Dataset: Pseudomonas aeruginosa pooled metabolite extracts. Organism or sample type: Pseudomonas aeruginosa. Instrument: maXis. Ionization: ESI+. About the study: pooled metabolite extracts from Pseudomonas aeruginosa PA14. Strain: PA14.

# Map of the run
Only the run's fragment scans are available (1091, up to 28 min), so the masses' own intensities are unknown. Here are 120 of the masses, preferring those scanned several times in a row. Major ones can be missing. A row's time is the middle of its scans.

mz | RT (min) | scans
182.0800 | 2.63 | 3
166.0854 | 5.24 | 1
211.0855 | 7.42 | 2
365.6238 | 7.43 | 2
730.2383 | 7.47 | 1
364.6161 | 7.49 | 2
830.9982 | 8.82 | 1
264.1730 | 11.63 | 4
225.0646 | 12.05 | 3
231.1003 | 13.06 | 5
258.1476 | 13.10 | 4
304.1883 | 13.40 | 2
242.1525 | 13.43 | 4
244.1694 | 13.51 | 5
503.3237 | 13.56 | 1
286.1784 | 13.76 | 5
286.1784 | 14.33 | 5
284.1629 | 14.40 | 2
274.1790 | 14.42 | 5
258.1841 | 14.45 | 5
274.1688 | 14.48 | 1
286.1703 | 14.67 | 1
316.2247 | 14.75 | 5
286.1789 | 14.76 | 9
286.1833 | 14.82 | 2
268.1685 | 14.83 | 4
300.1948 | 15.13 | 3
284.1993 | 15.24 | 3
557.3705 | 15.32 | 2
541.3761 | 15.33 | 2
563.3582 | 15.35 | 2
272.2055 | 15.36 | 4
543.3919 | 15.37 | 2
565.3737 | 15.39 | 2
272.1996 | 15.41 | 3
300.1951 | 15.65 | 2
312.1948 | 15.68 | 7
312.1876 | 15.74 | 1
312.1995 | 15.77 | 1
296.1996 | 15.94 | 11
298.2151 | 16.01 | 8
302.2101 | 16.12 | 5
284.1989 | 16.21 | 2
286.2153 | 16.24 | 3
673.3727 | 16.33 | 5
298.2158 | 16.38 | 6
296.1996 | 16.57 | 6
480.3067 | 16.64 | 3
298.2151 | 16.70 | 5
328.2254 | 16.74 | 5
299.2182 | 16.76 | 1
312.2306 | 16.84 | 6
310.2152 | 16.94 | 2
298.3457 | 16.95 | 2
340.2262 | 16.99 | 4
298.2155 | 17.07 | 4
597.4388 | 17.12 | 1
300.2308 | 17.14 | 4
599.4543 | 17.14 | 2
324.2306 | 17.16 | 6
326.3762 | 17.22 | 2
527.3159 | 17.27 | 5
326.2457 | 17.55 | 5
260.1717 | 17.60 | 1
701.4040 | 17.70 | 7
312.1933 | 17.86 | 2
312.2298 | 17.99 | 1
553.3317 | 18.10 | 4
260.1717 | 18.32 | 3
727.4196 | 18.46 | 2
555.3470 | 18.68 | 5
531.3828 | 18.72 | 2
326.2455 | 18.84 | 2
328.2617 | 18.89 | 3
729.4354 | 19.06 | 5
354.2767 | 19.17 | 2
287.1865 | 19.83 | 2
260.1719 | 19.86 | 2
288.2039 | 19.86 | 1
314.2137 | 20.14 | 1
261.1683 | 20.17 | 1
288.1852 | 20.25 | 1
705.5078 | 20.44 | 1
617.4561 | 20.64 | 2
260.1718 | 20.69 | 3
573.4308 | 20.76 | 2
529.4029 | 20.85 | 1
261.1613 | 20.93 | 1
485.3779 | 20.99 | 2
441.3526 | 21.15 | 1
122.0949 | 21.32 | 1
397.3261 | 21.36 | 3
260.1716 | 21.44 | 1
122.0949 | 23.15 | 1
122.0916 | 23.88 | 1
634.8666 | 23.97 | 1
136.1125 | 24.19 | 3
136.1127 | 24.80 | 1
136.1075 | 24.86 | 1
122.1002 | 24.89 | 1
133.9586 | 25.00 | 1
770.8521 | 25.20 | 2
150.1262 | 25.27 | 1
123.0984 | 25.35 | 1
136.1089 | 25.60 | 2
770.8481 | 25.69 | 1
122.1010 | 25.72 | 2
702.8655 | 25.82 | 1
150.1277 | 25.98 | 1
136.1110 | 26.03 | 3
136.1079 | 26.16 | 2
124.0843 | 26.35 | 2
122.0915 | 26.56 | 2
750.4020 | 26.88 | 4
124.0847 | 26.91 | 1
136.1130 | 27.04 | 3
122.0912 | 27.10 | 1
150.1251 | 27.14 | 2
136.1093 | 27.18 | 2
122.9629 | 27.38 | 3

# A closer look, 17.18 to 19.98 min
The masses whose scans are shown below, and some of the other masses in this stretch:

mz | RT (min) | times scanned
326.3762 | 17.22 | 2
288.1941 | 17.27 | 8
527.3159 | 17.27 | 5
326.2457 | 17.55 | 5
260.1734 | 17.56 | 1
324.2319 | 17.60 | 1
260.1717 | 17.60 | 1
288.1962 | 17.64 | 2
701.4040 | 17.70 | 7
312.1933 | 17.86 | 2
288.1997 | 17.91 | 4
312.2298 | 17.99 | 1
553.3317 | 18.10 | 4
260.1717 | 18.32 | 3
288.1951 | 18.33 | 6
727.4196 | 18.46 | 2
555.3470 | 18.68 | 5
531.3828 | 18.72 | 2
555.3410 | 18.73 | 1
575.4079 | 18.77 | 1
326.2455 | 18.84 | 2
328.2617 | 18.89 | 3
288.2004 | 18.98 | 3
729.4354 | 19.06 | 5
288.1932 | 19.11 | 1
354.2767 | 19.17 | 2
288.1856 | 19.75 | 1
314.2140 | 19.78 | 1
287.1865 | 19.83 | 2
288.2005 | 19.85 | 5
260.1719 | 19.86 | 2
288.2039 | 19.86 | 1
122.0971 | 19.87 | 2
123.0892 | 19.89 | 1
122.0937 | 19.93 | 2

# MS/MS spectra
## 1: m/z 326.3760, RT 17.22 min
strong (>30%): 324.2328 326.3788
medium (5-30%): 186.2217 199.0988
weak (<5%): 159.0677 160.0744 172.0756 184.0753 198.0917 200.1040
Ion formula probably C22H48N+.

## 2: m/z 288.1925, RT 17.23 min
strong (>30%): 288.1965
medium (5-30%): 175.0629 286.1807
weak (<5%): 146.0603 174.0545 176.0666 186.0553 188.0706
Composition C18H26NO2+; not identified further.

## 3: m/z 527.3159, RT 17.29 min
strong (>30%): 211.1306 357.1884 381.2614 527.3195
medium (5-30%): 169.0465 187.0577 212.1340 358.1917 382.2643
Mass differences fit C6H10O4 to 381.2614. Assigned product ions: 211.1306 C10H20NaO3+, 187.0577 C6H12NaO5+, 169.0465 C6H10NaO4+. Likely Rha-C10-C10, CCCCCCCC(CC(=O)O)OC(=O)CC(CCCCCCC)OC1OC(C)C(O)C(O)C1O or a close isomer (C26H48O9, [M+Na]+).

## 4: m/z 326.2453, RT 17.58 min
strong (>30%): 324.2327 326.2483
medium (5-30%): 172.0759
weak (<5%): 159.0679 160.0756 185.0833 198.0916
Assigned product ions: 198.0916 C13H12NO+, 172.0759 C11H10NO+, 160.0756 C10H10NO+. Likely formula C22H31NO ([M+H]+, ion C22H32NO+).

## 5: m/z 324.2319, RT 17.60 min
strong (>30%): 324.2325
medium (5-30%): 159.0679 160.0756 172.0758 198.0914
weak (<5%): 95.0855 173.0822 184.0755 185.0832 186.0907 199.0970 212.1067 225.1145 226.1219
Composition C22H30NO+; not identified further.

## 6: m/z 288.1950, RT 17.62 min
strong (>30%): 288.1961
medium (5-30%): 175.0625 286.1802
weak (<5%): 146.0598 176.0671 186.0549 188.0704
Fragment formulas: 188.0704 C11H10NO2+, 146.0598 C9H8NO+. Composition C18H26NO2+; not identified further.

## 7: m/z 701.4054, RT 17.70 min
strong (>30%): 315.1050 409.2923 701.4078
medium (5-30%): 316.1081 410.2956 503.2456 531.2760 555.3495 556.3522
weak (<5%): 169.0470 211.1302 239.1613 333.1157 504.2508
Mass differences fit C6H10O4 to 555.3495. Tentatively CCCCCCCCCC(CC(=O)O)OC(=O)CC(CCCCCCC)OC1OC(C)C(O)C(O)C1OC1OC(C)C(O)C(O)C1O or a related isomer (C34H62O13, [M+Na]+).
Structure candidates for C34H62O13 [M+Na]+, most likely first: 0.38 CCCCCCCCCC(CC(=O)O)OC(=O)CC(CCCCCCC)OC1OC(C)C(O)C(O)C1OC1OC(C)C(O)C(O)C1O; 0.62 none of these

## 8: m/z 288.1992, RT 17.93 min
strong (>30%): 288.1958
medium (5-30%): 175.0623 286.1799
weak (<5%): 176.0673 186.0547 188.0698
Probably not a sample metabolite as such: calcium adduct ion, CaC17H30N+.

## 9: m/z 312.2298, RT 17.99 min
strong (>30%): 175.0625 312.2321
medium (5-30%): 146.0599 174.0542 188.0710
Ion formula probably C21H30NO+.

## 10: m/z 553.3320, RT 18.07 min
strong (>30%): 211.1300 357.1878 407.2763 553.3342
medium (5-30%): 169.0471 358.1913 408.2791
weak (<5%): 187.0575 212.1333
Peaks explained: 357.1878 C16H30NaO7+, 211.1300 C10H20NaO3+, 187.0575 C6H12NaO5+, 169.0471 C6H10NaO4+. Likely formula C28H50O9 ([M+Na]+, ion C28H50NaO9+).
Structure candidates for C28H50O9 [M+Na]+, most likely first: 0.12 CCCCCCC=CCC(CC(=O)OC(CCCCCCC)CC(=O)O)OC1OC(C)C(O)C(O)C1O; 0.11 CCCCCCCC=CC(CC(=O)O)OC(=O)CC(CCCCCCC)OC1OC(C)C(O)C(O)C1O (in silico); 0.77 none of these

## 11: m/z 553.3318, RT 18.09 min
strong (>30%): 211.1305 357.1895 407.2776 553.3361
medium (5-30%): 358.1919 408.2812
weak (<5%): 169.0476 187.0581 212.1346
Likely formula C28H50O9 ([M+Na]+, ion C28H50NaO9+).
Structure candidates for C28H50O9 [M+Na]+, most likely first: 0.12 CCCCCCC=CCC(CC(=O)OC(CCCCCCC)CC(=O)O)OC1OC(C)C(O)C(O)C1O; 0.11 CCCCCCCC=CC(CC(=O)O)OC(=O)CC(CCCCCCC)OC1OC(C)C(O)C(O)C1O (in silico); 0.77 none of these

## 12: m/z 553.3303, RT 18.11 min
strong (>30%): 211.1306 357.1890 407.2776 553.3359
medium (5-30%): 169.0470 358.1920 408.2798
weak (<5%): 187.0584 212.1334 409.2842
Likely formula C28H50O9 ([M+Na]+, ion C28H50NaO9+).
Structure candidates for C28H50O9 [M+Na]+, most likely first: 0.12 CCCCCCC=CCC(CC(=O)OC(CCCCCCC)CC(=O)O)OC1OC(C)C(O)C(O)C1O; 0.11 CCCCCCCC=CC(CC(=O)O)OC(=O)CC(CCCCCCC)OC1OC(C)C(O)C(O)C1O (in silico); 0.77 none of these

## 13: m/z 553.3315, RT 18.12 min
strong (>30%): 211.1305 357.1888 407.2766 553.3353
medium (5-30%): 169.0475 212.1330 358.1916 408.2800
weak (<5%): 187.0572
Assigned ions: 211.1305 C10H20NaO3+, 187.0572 C6H12NaO5+, 169.0475 C6H10NaO4+. Likely formula C28H50O9 ([M+Na]+, ion C28H50NaO9+).
Structure candidates for C28H50O9 [M+Na]+, most likely first: 0.12 CCCCCCC=CCC(CC(=O)OC(CCCCCCC)CC(=O)O)OC1OC(C)C(O)C(O)C1O; 0.11 CCCCCCCC=CC(CC(=O)O)OC(=O)CC(CCCCCCC)OC1OC(C)C(O)C(O)C1O (in silico); 0.77 none of these

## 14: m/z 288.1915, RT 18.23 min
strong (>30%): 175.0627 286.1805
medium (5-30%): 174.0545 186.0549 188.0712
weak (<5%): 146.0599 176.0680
Composition C18H26NO2+; not identified further.

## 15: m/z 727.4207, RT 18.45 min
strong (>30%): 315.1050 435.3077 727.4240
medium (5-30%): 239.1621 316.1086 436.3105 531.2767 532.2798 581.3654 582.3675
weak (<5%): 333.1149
Fragment formulas: 333.1149 C12H22NaO9+, 239.1621 C12H24NaO3+. Likely formula C36H64O13 ([M+Na]+, ion C36H64NaO13+).
Structure candidates for C36H64O13 [M+Na]+, most likely first: 0.11 CCCCCCCC=CC(CC(=O)O)OC(=O)CC(CCCCCCCCC)OC1OC(C)C(O)C(O)C1OC1OC(C)C(O)C(O)C1O (in silico); 0.89 none of these

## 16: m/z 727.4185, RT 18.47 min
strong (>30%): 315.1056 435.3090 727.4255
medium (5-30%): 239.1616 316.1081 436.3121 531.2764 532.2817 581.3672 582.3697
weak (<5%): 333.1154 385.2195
Likely formula C36H64O13 ([M+Na]+, ion C36H64NaO13+).
Structure candidates for C36H64O13 [M+Na]+, most likely first: 0.11 CCCCCCCC=CC(CC(=O)O)OC(=O)CC(CCCCCCCCC)OC1OC(C)C(O)C(O)C1OC1OC(C)C(O)C(O)C1O (in silico); 0.89 none of these

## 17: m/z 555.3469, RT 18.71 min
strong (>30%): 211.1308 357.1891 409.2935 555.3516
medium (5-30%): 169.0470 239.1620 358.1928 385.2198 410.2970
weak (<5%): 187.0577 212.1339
Mass differences fit C6H10O4 to 409.2935. Tentatively CCCCCCCCCC(CC(=O)O)OC(=O)CC(CCCCCCC)OC1OC(C)C(O)C(O)C1O or a related isomer (C28H52O9, [M+Na]+).
Structure candidates for C28H52O9 [M+Na]+, most likely first: 0.40 CCCCCCCCCC(CC(=O)O)OC(=O)CC(CCCCCCC)OC1OC(C)C(O)C(O)C1O; 0.15 CCCCCCCCCC(CC(=O)OC(CCCCCCC)CC(=O)O)OC1OC(C)C(O)C(O)C1O; 0.45 none of these

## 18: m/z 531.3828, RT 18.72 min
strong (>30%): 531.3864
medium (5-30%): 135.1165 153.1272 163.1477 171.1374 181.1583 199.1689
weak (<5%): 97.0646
Fragments with one fitting formula: 163.1477 C12H19+, 135.1165 C10H15+. Ranked ion formulas (unconfirmed): C36H51O3+ 0.32; C33H55O3S+ 0.11; C29H55O8+ 0.10. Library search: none.

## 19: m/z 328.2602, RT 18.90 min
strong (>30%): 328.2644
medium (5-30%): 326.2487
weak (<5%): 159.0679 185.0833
Composition C22H34NO+; not identified further.

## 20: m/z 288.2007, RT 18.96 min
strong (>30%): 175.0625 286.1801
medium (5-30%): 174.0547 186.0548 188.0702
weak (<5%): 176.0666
Probably not a sample metabolite as such: calcium adduct ion, CaC17H30N+.

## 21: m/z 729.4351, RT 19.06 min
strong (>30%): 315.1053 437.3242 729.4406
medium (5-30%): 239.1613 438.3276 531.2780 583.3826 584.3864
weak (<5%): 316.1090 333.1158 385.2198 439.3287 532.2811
Mass differences fit C6H10O4 to 583.3826. Likely formula C36H66O13 ([M+Na]+, ion C36H66NaO13+). Class: Fatty Acyls.
Structure candidates for C36H66O13 [M+Na]+, most likely first: 0.48 CCCCCCCCCC(CC(=O)O)OC(=O)CC(CCCCCCCCC)OC1OC(C)C(O)C(O)C1OC1OC(C)C(O)C(O)C1O; 0.52 none of these

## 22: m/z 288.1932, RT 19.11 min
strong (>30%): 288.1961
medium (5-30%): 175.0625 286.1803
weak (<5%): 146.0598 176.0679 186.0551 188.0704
Composition C18H26NO2+; not identified further.

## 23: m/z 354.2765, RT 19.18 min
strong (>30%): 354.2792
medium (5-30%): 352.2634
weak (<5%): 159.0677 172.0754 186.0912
Likely formula C24H35NO ([M+H]+, ion C24H36NO+).

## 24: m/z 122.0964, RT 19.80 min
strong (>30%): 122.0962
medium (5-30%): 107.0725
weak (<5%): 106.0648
Likely formula C8H11N ([M+H]+, ion C8H12N+). A better scan would help confirm this.
Structure candidates for C8H11N [M+H]+, most likely first: 0.24 2,4,6-Trimethylpyridine, Cc1cc(C)nc(C)c1; 0.76 none of these

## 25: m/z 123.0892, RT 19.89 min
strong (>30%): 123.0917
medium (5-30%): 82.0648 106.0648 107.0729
Composition C7H11N2+; not identified further.

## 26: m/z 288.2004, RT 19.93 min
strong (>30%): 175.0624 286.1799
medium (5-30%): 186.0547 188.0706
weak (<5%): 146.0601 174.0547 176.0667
Probably not a sample metabolite as such: calcium adduct ion, CaC17H30N+.

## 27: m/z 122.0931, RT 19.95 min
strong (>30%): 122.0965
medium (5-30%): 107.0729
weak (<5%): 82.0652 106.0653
Peaks explained: 106.0653 C7H8N+, 82.0652 C5H8N+. Likely formula C8H11N ([M+H]+, ion C8H12N+).
Structure candidates for C8H11N [M+H]+, most likely first: 0.12 N,N-Dimethylaniline, CN(C)c1ccccc1; 0.06 2,4,6-Trimethylpyridine, Cc1cc(C)nc(C)c1; 0.04 2,4-Dimethylaniline, Cc1ccc(N)c(C)c1; 0.04 3,5-Xylidine, Cc1cc(C)cc(N)c1; 0.74 none of these

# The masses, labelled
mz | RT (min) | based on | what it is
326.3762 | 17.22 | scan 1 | tentatively C22H48N+
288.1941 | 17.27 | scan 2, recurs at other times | probably C18H26NO2+ (perhaps background, or a peak's tail)
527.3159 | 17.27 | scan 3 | likely Rha-C10-C10 or an isomer, C26H48O9 [M+Na]+
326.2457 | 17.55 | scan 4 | probably C22H31NO [M+H]+
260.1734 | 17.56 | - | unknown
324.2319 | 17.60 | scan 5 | C22H30NO+
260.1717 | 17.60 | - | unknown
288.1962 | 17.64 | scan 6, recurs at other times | probably C18H26NO2+ (perhaps background, or a peak's tail)
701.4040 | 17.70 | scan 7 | tentatively CCCCCCCCCC(CC(=O)O)OC(=O)CC(CCCCCCC)OC1OC(C)C(O)C(O)C1OC1OC(C)C(O)C(O)C1O or an isomer, C34H62O13 [M+Na]+
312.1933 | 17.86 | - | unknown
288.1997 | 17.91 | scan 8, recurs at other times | probably a calcium adduct ion (perhaps background, or a peak's tail)
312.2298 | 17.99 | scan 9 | tentatively C21H30NO+
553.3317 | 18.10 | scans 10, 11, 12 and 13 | probably C28H50O9 [M+Na]+
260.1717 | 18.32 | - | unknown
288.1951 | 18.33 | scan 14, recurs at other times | probably C18H26NO2+ (perhaps background, or a peak's tail)
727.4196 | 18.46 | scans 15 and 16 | probably C36H64O13 [M+Na]+
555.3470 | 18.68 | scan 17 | tentatively CCCCCCCCCC(CC(=O)O)OC(=O)CC(CCCCCCC)OC1OC(C)C(O)C(O)C1O or an isomer, C28H52O9 [M+Na]+
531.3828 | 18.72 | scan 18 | unknown
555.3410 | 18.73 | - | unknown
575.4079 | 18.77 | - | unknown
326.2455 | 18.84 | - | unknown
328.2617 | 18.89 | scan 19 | probably C22H34NO+
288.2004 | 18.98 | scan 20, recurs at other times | probably a calcium adduct ion (perhaps background, or a peak's tail)
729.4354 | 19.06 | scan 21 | probably C36H66O13 [M+Na]+
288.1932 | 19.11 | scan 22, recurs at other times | probably C18H26NO2+ (perhaps background, or a peak's tail)
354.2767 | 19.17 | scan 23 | probably C24H35NO [M+H]+
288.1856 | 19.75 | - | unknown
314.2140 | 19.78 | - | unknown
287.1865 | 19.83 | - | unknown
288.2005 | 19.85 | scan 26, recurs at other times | probably a calcium adduct ion (perhaps background, or a peak's tail)
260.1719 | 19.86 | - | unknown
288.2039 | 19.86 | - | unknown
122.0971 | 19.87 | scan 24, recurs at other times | probably C8H11N [M+H]+ (perhaps background, or a peak's tail)
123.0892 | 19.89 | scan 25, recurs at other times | C7H11N2+ (perhaps background, or a peak's tail)
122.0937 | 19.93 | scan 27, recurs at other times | probably C8H11N [M+H]+ (perhaps background, or a peak's tail)